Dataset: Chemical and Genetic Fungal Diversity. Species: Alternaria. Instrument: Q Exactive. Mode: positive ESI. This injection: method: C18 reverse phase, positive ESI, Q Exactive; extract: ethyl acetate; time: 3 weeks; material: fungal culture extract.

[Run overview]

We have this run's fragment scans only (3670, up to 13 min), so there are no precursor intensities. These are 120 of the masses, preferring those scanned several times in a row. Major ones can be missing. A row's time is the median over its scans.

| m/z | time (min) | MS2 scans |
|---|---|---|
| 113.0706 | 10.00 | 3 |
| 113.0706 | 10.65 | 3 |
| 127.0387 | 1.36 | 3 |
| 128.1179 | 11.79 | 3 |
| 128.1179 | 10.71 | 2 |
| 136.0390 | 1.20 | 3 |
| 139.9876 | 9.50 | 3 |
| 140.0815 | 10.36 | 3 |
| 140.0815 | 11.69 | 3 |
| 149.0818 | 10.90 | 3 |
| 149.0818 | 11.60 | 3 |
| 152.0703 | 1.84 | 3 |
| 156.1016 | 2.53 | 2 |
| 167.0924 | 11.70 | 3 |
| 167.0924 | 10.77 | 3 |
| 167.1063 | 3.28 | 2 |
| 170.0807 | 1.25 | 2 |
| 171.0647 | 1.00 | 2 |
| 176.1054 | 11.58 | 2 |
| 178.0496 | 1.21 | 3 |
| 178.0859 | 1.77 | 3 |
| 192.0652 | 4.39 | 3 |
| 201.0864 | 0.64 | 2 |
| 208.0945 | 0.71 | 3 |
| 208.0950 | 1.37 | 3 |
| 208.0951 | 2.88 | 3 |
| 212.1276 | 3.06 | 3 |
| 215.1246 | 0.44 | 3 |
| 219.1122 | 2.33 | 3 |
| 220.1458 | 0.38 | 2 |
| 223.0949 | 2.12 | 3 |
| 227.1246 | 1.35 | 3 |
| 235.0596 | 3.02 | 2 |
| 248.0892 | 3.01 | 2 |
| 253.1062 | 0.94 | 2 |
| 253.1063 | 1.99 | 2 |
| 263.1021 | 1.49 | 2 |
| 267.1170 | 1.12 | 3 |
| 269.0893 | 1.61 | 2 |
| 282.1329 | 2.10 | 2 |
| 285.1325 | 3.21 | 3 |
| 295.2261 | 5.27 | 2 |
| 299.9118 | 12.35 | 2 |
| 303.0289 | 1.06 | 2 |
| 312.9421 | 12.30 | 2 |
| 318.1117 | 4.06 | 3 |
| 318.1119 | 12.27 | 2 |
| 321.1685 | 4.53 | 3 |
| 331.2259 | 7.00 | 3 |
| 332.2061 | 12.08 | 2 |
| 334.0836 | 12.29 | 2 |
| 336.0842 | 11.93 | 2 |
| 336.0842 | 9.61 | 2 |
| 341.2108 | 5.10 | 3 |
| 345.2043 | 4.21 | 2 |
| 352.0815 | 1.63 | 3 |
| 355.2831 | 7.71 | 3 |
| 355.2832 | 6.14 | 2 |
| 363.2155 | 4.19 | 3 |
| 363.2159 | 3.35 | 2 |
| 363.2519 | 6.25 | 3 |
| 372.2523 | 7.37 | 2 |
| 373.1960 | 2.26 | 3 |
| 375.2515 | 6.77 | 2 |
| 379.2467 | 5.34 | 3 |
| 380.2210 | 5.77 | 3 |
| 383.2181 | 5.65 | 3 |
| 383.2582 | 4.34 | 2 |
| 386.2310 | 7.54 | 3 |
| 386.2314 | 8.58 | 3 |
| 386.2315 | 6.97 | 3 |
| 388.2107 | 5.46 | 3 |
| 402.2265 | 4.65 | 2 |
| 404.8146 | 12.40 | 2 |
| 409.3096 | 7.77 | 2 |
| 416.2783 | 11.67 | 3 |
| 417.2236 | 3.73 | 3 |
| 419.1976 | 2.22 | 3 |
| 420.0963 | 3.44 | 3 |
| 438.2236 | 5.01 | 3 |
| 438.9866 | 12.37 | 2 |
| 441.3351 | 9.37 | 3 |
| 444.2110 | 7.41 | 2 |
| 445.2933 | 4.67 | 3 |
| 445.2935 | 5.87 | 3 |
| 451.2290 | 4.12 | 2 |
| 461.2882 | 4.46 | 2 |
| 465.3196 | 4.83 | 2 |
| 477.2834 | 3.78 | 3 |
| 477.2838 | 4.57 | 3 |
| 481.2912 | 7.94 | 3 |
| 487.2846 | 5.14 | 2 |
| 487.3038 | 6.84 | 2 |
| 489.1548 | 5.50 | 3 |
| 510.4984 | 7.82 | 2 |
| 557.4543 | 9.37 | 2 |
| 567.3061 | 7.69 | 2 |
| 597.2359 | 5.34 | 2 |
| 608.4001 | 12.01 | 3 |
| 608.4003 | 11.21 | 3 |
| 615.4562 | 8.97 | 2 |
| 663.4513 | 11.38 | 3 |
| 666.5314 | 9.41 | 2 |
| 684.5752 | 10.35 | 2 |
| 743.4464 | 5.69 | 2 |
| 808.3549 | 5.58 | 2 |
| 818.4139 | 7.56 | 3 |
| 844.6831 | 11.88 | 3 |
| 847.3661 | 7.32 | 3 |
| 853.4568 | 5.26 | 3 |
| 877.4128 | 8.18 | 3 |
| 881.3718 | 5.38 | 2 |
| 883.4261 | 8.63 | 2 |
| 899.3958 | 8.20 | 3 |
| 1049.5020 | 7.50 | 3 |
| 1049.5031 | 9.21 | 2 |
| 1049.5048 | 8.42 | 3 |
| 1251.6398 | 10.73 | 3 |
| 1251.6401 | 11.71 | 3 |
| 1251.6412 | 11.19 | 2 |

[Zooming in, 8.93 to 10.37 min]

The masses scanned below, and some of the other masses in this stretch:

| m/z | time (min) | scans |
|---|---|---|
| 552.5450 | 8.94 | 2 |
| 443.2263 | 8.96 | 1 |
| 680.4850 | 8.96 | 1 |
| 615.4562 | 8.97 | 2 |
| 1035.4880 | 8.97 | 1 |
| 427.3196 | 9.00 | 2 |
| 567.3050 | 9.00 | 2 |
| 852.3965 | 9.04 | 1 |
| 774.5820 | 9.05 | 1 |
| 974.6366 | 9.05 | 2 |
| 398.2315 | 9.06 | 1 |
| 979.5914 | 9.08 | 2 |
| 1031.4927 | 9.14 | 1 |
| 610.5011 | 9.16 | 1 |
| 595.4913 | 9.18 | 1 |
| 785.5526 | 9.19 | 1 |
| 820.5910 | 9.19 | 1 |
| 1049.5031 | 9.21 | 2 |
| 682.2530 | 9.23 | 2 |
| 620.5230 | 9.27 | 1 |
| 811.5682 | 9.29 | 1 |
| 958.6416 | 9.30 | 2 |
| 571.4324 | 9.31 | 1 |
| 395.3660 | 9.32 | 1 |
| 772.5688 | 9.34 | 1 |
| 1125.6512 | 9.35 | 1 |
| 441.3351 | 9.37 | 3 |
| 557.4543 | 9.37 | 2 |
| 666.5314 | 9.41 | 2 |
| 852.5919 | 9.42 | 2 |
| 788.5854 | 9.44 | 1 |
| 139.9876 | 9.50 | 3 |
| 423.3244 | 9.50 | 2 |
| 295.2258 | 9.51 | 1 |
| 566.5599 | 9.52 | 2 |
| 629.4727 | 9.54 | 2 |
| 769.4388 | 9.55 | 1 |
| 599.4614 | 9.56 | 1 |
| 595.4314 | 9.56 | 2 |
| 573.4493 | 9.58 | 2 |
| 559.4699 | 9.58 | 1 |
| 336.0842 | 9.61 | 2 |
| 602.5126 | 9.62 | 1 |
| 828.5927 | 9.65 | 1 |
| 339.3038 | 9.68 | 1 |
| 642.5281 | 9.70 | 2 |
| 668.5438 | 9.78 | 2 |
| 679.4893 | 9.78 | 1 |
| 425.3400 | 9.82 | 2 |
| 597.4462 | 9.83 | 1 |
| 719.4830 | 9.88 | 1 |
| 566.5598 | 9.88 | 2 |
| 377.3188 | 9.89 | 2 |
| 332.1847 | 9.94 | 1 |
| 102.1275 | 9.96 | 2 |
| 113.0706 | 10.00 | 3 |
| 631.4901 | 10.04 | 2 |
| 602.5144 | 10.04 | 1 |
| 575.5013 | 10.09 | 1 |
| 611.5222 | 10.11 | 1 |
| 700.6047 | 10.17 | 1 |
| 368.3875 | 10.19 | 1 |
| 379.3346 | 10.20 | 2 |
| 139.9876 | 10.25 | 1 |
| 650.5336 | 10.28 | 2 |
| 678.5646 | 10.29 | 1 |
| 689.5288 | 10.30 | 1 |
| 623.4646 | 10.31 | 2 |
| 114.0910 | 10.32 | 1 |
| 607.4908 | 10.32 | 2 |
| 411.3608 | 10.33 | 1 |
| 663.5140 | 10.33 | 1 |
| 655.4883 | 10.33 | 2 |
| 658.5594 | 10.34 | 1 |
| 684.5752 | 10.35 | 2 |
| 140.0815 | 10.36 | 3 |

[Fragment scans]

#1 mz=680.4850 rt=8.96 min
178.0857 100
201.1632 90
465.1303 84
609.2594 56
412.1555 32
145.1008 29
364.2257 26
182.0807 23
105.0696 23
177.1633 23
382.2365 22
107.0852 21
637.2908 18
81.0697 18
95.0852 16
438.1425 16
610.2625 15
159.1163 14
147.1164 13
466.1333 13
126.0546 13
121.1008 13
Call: Small ions: 159.1163 C12H15+, 147.1164 C11H15+, 145.1008 C11H13+, 126.0546 C6H8NO2+, 107.0852 C8H11+, 105.0696 C8H9+, 95.0852 C7H11+, 81.0697 C6H9+.

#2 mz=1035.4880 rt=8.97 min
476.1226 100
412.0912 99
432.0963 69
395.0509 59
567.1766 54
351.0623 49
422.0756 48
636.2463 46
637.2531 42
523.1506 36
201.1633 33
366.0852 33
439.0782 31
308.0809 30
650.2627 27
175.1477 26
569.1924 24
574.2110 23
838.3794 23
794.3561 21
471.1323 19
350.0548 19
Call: Unassigned.

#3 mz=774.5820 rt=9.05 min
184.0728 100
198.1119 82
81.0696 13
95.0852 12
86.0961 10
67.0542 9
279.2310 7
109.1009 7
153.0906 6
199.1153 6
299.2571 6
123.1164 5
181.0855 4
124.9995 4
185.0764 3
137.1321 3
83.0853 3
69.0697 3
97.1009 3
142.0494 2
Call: Small ions: 123.1164 C9H15+, 109.1009 C8H13+, 95.0852 C7H11+, 86.0961 C5H12N+, 81.0696 C6H9+, 67.0542 C5H7+.

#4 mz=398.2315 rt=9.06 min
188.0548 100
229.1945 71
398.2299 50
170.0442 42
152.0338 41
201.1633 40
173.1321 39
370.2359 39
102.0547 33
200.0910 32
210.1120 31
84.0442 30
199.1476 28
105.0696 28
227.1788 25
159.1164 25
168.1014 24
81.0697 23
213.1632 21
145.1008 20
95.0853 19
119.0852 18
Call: Likely formula C24H31NO4 ([M+H]+, ion C24H32NO4+).
Peak formulas, by exact mass: 398.2299 C24H32NO4+ precursor; 370.2359 C23H32NO3+ loss of CO; 229.1945 C17H25+; 227.1788 C17H23+; 213.1632 C16H21+; 210.1120 C11H16NO3+; 201.1633 C15H21+; 200.0910 C9H14NO4+; 199.1476 C15H19+; 173.1321 C13H17+; 170.0442 C7H8NO4+; 168.1014 C9H14NO2+; 159.1164 C12H15+; 152.0338 C7H6NO3+; 145.1008 C11H13+; 119.0852 C9H11+; 105.0696 C8H9+; 102.0547 C4H8NO2+; 95.0853 C7H11+; 84.0442 C4H6NO+; 81.0697 C6H9+
Ranked candidates for C24H31NO4 [M+H]+: Altercrasin E, CC=CC1C=C2C=CC3CC(C)CCC3C2(C)C(=O)C12C(=O)NC(C(C)O)C2=O: 0.15; CC=CC=CC1C=CC2CC(C)C=CC2C1(C)C(O)=C1C(=O)NC(C(C)O)C1=O (in silico): 0.10; none of these: 0.75

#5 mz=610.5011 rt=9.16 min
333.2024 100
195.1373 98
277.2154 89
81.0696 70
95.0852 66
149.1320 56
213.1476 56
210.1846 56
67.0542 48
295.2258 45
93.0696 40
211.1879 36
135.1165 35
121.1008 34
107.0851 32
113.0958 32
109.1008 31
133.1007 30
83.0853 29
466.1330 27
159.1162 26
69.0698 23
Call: The ion is C36H68NO6+. A better scan would help confirm this.
Peak formulas, by exact mass: 295.2258 C18H31O3+; 277.2154 C18H29O2+; 213.1476 C12H21O3+; 210.1846 C13H24NO+; 195.1373 C12H19O2+; 159.1162 C12H15+; 149.1320 C11H17+; 135.1165 C10H15+; 133.1007 C10H13+; 113.0958 C7H13O+; 109.1008 C8H13+; 107.0851 C8H11+; 95.0852 C7H11+; 93.0696 C7H9+; 83.0853 C6H11+; 81.0696 C6H9+; 69.0698 C5H9+; 67.0542 C5H7+

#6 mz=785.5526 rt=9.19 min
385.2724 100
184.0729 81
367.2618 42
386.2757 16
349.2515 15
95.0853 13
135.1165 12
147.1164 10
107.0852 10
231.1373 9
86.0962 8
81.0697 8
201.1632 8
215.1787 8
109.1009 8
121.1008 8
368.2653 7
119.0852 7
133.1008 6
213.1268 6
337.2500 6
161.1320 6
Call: Small ions: 161.1320 C12H17+, 147.1164 C11H15+, 135.1165 C10H15+, 133.1008 C10H13+, 119.0852 C9H11+, 109.1009 C8H13+, 107.0852 C8H11+, 95.0853 C7H11+, 86.0962 C5H12N+, 81.0697 C6H9+.

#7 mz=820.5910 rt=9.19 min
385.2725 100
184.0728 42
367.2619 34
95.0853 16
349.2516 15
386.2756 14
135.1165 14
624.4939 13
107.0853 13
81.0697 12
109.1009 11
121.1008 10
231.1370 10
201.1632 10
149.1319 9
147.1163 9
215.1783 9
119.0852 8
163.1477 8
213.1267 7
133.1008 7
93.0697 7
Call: Small ions: 163.1477 C12H19+, 149.1319 C11H17+, 147.1163 C11H15+, 135.1165 C10H15+, 133.1008 C10H13+, 119.0852 C9H11+, 109.1009 C8H13+, 107.0853 C8H11+, 95.0853 C7H11+, 93.0697 C7H9+, 81.0697 C6H9+.

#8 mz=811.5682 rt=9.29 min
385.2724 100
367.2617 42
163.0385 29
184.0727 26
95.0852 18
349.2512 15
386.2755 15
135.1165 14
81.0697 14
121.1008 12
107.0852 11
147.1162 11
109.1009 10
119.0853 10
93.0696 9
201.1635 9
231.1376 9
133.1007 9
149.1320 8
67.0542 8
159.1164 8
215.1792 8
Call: Small ions: 159.1164 C12H15+, 149.1320 C11H17+, 147.1162 C11H15+, 135.1165 C10H15+, 133.1007 C10H13+, 119.0853 C9H11+, 109.1009 C8H13+, 107.0852 C8H11+, 95.0852 C7H11+, 93.0696 C7H9+, 81.0697 C6H9+, 67.0542 C5H7+.

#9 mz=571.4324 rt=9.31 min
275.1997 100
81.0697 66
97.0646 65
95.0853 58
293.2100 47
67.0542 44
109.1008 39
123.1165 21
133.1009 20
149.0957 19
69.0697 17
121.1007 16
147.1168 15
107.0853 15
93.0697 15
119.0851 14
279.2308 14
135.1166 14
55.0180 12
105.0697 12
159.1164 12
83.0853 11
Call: Small ions: 159.1164 C12H15+, 149.0957 C10H13O+, 147.1168 C11H15+, 135.1166 C10H15+, 133.1009 C10H13+, 123.1165 C9H15+, 119.0851 C9H11+, 109.1008 C8H13+, 107.0853 C8H11+, 105.0697 C8H9+, 97.0646 C6H9O+, 95.0853 C7H11+, 93.0697 C7H9+, 83.0853 C6H11+, 81.0697 C6H9+, 69.0697 C5H9+, 67.0542 C5H7+, 55.0180 C3H3O+. Tentative formulas, best first: C36H59O5+ 0.35.

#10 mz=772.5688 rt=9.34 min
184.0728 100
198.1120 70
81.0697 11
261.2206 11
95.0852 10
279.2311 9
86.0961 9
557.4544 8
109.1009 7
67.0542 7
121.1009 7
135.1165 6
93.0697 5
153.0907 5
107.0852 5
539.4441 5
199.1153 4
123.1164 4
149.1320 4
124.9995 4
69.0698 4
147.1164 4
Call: Small ions: 135.1165 C10H15+, 109.1009 C8H13+, 95.0852 C7H11+, 93.0697 C7H9+, 86.0961 C5H12N+, 81.0697 C6H9+, 67.0542 C5H7+.

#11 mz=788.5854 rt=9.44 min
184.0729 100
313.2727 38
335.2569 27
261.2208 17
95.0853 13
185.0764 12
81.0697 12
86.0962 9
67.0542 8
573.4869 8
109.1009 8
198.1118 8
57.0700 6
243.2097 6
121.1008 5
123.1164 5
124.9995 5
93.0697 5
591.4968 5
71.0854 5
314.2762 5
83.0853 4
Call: Small ions: 109.1009 C8H13+, 95.0853 C7H11+, 86.0962 C5H12N+, 81.0697 C6H9+, 67.0542 C5H7+, 57.0700 C4H9+.

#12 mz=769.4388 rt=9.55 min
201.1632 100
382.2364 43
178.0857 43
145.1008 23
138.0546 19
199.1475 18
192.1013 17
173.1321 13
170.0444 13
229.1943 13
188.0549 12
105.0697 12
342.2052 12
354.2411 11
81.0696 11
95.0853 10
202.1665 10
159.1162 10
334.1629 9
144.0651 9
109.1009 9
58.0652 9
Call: Small ions: 173.1321 C13H17+, 170.0444 C7H8NO4+, 159.1162 C12H15+, 145.1008 C11H13+, 144.0651 C6H10NO3+, 138.0546 C7H8NO2+, 109.1009 C8H13+, 105.0697 C8H9+, 95.0853 C7H11+, 81.0696 C6H9+, 58.0652 C3H8N+.

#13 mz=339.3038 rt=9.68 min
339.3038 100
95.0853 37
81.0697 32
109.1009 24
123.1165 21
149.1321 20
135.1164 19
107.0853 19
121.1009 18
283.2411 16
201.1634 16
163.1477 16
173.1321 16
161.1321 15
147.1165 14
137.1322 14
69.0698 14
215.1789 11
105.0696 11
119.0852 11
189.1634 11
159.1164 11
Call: Tentative composition C25H39+.
Peak formulas, by exact mass: 339.3038 C25H39+ precursor; 283.2411 C21H31+ loss of C4H8; 215.1789 C16H23+; 201.1634 C15H21+; 189.1634 C14H21+; 173.1321 C13H17+; 163.1477 C12H19+; 161.1321 C12H17+; 159.1164 C12H15+; 149.1321 C11H17+; 147.1165 C11H15+; 137.1322 C10H17+; 135.1164 C10H15+; 123.1165 C9H15+; 119.0852 C9H11+; 109.1009 C8H13+; 107.0853 C8H11+; 105.0696 C8H9+; 95.0853 C7H11+; 81.0697 C6H9+; 69.0698 C5H9+
Ranked candidates for C25H42O2 [M+H-2H2O]+: CC(=CCCC(C)C1CCC2(C)CC3(O)C(C)CCC3C(C)=CCC12)CO: 0.11; CC(=CCCC(C)C1(O)CCC(C)=CCC=C(C)CCC=C(C)CC1)CO: 0.04; none of these: 0.85

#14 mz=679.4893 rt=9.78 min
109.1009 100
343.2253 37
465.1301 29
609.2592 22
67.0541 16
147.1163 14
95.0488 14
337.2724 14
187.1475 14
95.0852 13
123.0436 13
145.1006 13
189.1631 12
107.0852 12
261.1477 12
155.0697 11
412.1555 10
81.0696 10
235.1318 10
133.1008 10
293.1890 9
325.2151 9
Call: Small ions: 155.0697 C8H11O3+, 147.1163 C11H15+, 145.1006 C11H13+, 133.1008 C10H13+, 123.0436 C7H7O2+, 109.1009 C8H13+, 107.0852 C8H11+, 95.0852 C7H11+, 95.0488 C6H7O+, 81.0696 C6H9+, 67.0541 C5H7+. Tentative formulas, best first: C36H72O9P+ 0.45.

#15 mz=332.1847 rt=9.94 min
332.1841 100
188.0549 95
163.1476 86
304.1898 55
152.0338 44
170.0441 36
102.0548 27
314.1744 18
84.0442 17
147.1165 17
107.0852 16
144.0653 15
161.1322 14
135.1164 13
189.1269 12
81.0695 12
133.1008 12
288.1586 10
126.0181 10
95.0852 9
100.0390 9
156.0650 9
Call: The ion is C19H26NO4+.
Peak formulas, by exact mass: 332.1841 C19H26NO4+ precursor; 314.1744 C19H24NO3+ loss of H2O; 304.1898 C18H26NO3+ loss of CO; 288.1586 C17H22NO3+ loss of C2H4O; 189.1269 C13H17O+; 170.0441 C7H8NO4+; 163.1476 C12H19+; 161.1322 C12H17+; 156.0650 C7H10NO3+; 152.0338 C7H6NO3+; 147.1165 C11H15+; 144.0653 C6H10NO3+; 135.1164 C10H15+; 133.1008 C10H13+; 126.0181 C5H4NO3+; 107.0852 C8H11+; 102.0548 C4H8NO2+; 100.0390 C4H6NO2+; 95.0852 C7H11+; 84.0442 C4H6NO+; 81.0695 C6H9+

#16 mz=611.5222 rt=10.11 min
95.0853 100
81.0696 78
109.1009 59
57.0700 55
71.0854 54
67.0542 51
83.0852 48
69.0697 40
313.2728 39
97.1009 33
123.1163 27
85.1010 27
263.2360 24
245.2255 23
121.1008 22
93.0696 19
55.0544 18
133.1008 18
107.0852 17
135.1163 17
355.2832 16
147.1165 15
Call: Tentative composition C37H71O6+.
Peak formulas, by exact mass: 355.2832 C21H39O4+; 313.2728 C19H37O3+; 263.2360 C18H31O+; 245.2255 C18H29+; 147.1165 C11H15+; 135.1163 C10H15+; 133.1008 C10H13+; 123.1163 C9H15+; 109.1009 C8H13+; 107.0852 C8H11+; 97.1009 C7H13+; 95.0853 C7H11+; 93.0696 C7H9+; 85.1010 C6H13+; 83.0852 C6H11+; 81.0696 C6H9+; 71.0854 C5H11+; 69.0697 C5H9+; 67.0542 C5H7+; 57.0700 C4H9+; 55.0544 C4H7+

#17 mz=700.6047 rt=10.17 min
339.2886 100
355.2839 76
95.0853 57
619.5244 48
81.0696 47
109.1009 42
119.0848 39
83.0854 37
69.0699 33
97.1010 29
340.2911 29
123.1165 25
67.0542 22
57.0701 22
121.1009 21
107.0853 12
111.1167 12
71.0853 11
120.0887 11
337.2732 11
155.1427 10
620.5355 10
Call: Small ions: 155.1427 C10H19O+, 123.1165 C9H15+, 119.0848 C9H11+, 111.1167 C8H15+, 109.1009 C8H13+, 107.0853 C8H11+, 97.1010 C7H13+, 95.0853 C7H11+, 83.0854 C6H11+, 81.0696 C6H9+, 71.0853 C5H11+, 69.0699 C5H9+, 67.0542 C5H7+, 57.0701 C4H9+. Tentative formulas, best first: C41H82NO7+ 0.29.

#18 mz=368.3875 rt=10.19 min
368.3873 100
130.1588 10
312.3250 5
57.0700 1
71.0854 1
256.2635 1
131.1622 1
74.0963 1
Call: Tentatively N,N-dibutylhexadecanamide, CCCCCCCCCCCCCCCC(=O)N(CCCC)CCCC or a related isomer (C24H49NO, [M+H]+).
Peak formulas, by exact mass: 368.3873 C24H50NO+ precursor; 312.3250 C20H42NO+ loss of C4H8; 256.2635 C16H34NO+; 130.1588 C8H20N+; 74.0963 C4H12N+; 71.0854 C5H11+; 57.0700 C4H9+

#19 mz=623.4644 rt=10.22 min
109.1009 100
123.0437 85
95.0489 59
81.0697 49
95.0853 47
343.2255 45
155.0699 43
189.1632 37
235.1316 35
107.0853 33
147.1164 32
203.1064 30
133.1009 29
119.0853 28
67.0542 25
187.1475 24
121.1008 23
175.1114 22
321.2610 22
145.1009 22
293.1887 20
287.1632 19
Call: Tentative formulas, best first: C40H63O5+ 0.69. Top candidate: [M+H]+ of C40H62O5. Under C40H63O5+: assigned ions: 343.2255 C22H31O3+, 293.1887 C21H25O+, 287.1632 C18H23O3+, 235.1316 C14H19O3+, 203.1064 C13H15O2+, 189.1632 C14H21+, 187.1475 C14H19+, 175.1114 C12H15O+, 155.0699 C8H11O3+, 147.1164 C11H15+, 145.1009 C11H13+, 133.1009 C10H13+, 123.0437 C7H7O2+, 119.0853 C9H11+, 109.1009 C8H13+, 107.0853 C8H11+, 95.0853 C7H11+, 95.0489 C6H7O+, 81.0697 C6H9+, 67.0542 C5H7+.

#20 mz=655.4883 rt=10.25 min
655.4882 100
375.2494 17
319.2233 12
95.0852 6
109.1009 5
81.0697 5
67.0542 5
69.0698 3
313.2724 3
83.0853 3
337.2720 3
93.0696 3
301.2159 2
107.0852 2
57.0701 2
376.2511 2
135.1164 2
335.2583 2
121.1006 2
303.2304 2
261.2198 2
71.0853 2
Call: Tentative composition C39H68NaO6+.
Peak formulas, by exact mass: 655.4882 C39H68NaO6+ precursor; 375.2494 C21H36NaO4+; 337.2720 C21H37O3+; 335.2583 C21H35O3+; 319.2233 C18H32NaO3+; 313.2724 C19H37O3+; 303.2304 C20H31O2+; 301.2159 C20H29O2+; 261.2198 C18H29O+; 135.1164 C10H15+; 109.1009 C8H13+; 107.0852 C8H11+; 95.0852 C7H11+; 93.0696 C7H9+; 83.0853 C6H11+; 81.0697 C6H9+; 71.0853 C5H11+; 69.0698 C5H9+; 67.0542 C5H7+; 57.0701 C4H9+

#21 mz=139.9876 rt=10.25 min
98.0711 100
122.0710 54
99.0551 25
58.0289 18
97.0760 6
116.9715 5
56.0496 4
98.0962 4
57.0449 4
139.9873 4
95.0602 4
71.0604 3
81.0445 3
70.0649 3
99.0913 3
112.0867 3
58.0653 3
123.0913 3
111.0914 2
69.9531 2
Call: Not annotated.

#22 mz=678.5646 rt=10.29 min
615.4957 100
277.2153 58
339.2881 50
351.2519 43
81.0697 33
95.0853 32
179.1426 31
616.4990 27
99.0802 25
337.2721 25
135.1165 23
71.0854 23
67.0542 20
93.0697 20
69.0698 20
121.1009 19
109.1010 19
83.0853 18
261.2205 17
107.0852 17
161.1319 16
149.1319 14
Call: Likely formula C41H72O6 ([M+NH4]+, ion C41H76NO6+).
Peak formulas, by exact mass: 615.4957 C39H67O5+; 351.2519 C21H35O4+; 339.2881 C21H39O3+; 337.2721 C21H37O3+; 277.2153 C18H29O2+; 261.2205 C18H29O+; 179.1426 C12H19O+; 161.1319 C12H17+; 149.1319 C11H17+; 135.1165 C10H15+; 109.1010 C8H13+; 107.0852 C8H11+; 99.0802 C6H11O+; 95.0853 C7H11+; 93.0697 C7H9+; 83.0853 C6H11+; 81.0697 C6H9+; 71.0854 C5H11+; 69.0698 C5H9+; 67.0542 C5H7+

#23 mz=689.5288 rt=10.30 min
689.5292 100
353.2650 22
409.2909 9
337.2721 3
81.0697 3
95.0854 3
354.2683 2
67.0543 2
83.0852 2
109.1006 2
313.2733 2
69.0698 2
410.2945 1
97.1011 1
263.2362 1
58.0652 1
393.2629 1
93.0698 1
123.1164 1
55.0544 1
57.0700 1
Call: Tentative composition C40H74NaO7+. A better scan would help confirm this.
Peak formulas, by exact mass: 689.5292 C40H74NaO7+ precursor; 409.2909 C22H42NaO5+; 393.2629 C23H37O5+; 353.2650 C19H38NaO4+; 337.2721 C21H37O3+; 313.2733 C19H37O3+; 263.2362 C18H31O+; 109.1006 C8H13+; 97.1011 C7H13+; 95.0854 C7H11+; 83.0852 C6H11+; 81.0697 C6H9+; 69.0698 C5H9+; 67.0543 C5H7+

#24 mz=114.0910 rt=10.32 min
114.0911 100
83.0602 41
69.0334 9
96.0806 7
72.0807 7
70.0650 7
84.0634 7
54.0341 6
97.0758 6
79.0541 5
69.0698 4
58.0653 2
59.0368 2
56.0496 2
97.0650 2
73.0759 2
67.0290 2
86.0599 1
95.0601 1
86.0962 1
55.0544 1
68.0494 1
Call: Likely formula C6H11NO ([M+H]+, ion C6H12NO+).

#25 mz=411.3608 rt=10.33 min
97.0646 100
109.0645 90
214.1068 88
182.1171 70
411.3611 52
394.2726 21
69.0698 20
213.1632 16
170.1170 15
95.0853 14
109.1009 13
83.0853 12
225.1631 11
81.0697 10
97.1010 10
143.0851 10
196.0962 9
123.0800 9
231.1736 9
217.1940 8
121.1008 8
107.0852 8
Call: Tentative composition C29H47O+. Another ion of the same compound would help confirm this.
Peak formulas, by exact mass: 411.3611 C29H47O+ precursor; 231.1736 C16H23O+; 225.1631 C17H21+; 217.1940 C16H25+; 213.1632 C16H21+; 143.0851 C11H11+; 123.0800 C8H11O+; 109.1009 C8H13+; 109.0645 C7H9O+; 107.0852 C8H11+; 97.1010 C7H13+; 97.0646 C6H9O+; 95.0853 C7H11+; 83.0853 C6H11+; 81.0697 C6H9+; 69.0698 C5H9+

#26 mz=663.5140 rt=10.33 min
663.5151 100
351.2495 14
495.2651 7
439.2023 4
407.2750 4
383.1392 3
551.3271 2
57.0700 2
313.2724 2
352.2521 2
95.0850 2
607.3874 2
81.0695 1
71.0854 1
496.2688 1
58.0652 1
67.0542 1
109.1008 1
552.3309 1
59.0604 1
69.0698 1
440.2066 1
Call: Tentative composition C38H72NaO7+.
Peak formulas, by exact mass: 663.5151 C38H72NaO7+ precursor; 407.2750 C22H40NaO5+; 351.2495 C19H36NaO4+; 313.2724 C19H37O3+; 109.1008 C8H13+; 95.0850 C7H11+; 81.0695 C6H9+; 71.0854 C5H11+; 69.0698 C5H9+; 67.0542 C5H7+; 57.0700 C4H9+

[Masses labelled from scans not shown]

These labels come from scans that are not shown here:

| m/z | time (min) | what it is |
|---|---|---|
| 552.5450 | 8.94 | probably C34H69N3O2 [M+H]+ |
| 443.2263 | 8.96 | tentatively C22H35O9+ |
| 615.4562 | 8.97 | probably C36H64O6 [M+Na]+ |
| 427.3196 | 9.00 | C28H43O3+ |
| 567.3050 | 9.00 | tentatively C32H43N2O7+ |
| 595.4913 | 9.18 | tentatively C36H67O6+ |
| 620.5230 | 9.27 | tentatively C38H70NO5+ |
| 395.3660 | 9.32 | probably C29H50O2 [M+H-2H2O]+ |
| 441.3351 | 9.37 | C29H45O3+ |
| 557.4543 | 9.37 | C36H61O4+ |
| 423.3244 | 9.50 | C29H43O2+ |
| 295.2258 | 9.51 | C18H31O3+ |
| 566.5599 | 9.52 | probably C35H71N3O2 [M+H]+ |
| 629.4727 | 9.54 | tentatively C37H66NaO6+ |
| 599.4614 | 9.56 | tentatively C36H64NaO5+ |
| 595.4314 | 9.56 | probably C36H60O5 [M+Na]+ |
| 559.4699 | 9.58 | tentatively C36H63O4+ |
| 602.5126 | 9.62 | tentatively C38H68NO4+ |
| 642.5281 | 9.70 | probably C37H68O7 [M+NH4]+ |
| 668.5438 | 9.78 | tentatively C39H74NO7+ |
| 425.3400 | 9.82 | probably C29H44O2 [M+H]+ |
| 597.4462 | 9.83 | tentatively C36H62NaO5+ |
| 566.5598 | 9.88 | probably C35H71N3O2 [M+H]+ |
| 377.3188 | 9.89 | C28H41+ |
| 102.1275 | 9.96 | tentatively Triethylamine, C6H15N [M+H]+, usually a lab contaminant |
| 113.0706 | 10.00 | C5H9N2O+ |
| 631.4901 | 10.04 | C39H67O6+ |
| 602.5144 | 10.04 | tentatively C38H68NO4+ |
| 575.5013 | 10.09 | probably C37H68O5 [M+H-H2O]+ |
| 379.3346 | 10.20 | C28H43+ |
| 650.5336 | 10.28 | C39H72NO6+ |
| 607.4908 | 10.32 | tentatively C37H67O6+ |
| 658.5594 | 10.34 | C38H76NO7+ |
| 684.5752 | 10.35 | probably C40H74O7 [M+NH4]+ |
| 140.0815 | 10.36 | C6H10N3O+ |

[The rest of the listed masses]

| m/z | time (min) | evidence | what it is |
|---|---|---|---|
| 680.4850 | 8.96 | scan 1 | unassigned |
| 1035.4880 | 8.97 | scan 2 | unassigned |
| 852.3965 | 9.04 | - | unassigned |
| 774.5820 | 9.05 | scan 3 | unassigned |
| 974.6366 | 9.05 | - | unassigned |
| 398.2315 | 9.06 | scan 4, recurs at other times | probably C24H31NO4 [M+H]+ (perhaps background, or a peak's tail) |
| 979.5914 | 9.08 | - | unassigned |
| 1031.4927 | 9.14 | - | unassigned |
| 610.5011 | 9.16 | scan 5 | probably C36H68NO6+ |
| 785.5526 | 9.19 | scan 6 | unassigned |
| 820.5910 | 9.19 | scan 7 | unassigned |
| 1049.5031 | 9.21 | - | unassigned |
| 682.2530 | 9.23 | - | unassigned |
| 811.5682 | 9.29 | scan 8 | unassigned |
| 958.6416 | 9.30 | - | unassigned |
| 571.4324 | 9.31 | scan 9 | unassigned |
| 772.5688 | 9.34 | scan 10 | unassigned |
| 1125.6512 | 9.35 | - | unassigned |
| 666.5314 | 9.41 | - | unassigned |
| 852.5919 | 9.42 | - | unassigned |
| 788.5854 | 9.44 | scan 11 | unassigned |
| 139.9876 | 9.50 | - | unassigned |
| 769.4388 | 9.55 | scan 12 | unassigned |
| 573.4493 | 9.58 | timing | probably [M+H]+ of the molecule that gives 595.4314 (C36H60O5) |
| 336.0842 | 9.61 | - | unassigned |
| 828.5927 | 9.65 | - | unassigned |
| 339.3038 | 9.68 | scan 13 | tentatively C25H39+ |
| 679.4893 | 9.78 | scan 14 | unassigned |
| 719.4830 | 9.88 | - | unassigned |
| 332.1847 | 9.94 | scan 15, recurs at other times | C19H26NO4+ (perhaps background, or a peak's tail) |
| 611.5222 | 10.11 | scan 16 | tentatively C37H71O6+ |
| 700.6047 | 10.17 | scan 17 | unassigned |
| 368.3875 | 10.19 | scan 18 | tentatively N,N-dibutylhexadecanamide or an isomer, C24H49NO [M+H]+, usually a lab contaminant |
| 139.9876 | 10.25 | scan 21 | unassigned |
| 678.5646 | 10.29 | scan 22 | probably C41H72O6 [M+NH4]+ |
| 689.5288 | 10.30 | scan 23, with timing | probably [M+Na]+ of the molecule that gives 684.5752 (C40H74O7) |
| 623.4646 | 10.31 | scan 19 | unassigned |
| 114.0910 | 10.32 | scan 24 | probably C6H11NO [M+H]+ |
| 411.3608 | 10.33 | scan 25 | tentatively C29H47O+ |
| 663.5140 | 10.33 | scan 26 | tentatively C38H72NaO7+ |
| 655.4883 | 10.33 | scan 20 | tentatively C39H68NaO6+ |

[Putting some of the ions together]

- At 9.56 min, 2 masses probably come from one molecule, C36H60O5: 595.4314 [M+Na]+ and 573.4493 [M+H]+.
- At 10.35 min, 2 masses probably come from one molecule, C40H74O7: 684.5752 [M+NH4]+ and 689.5288 [M+Na]+.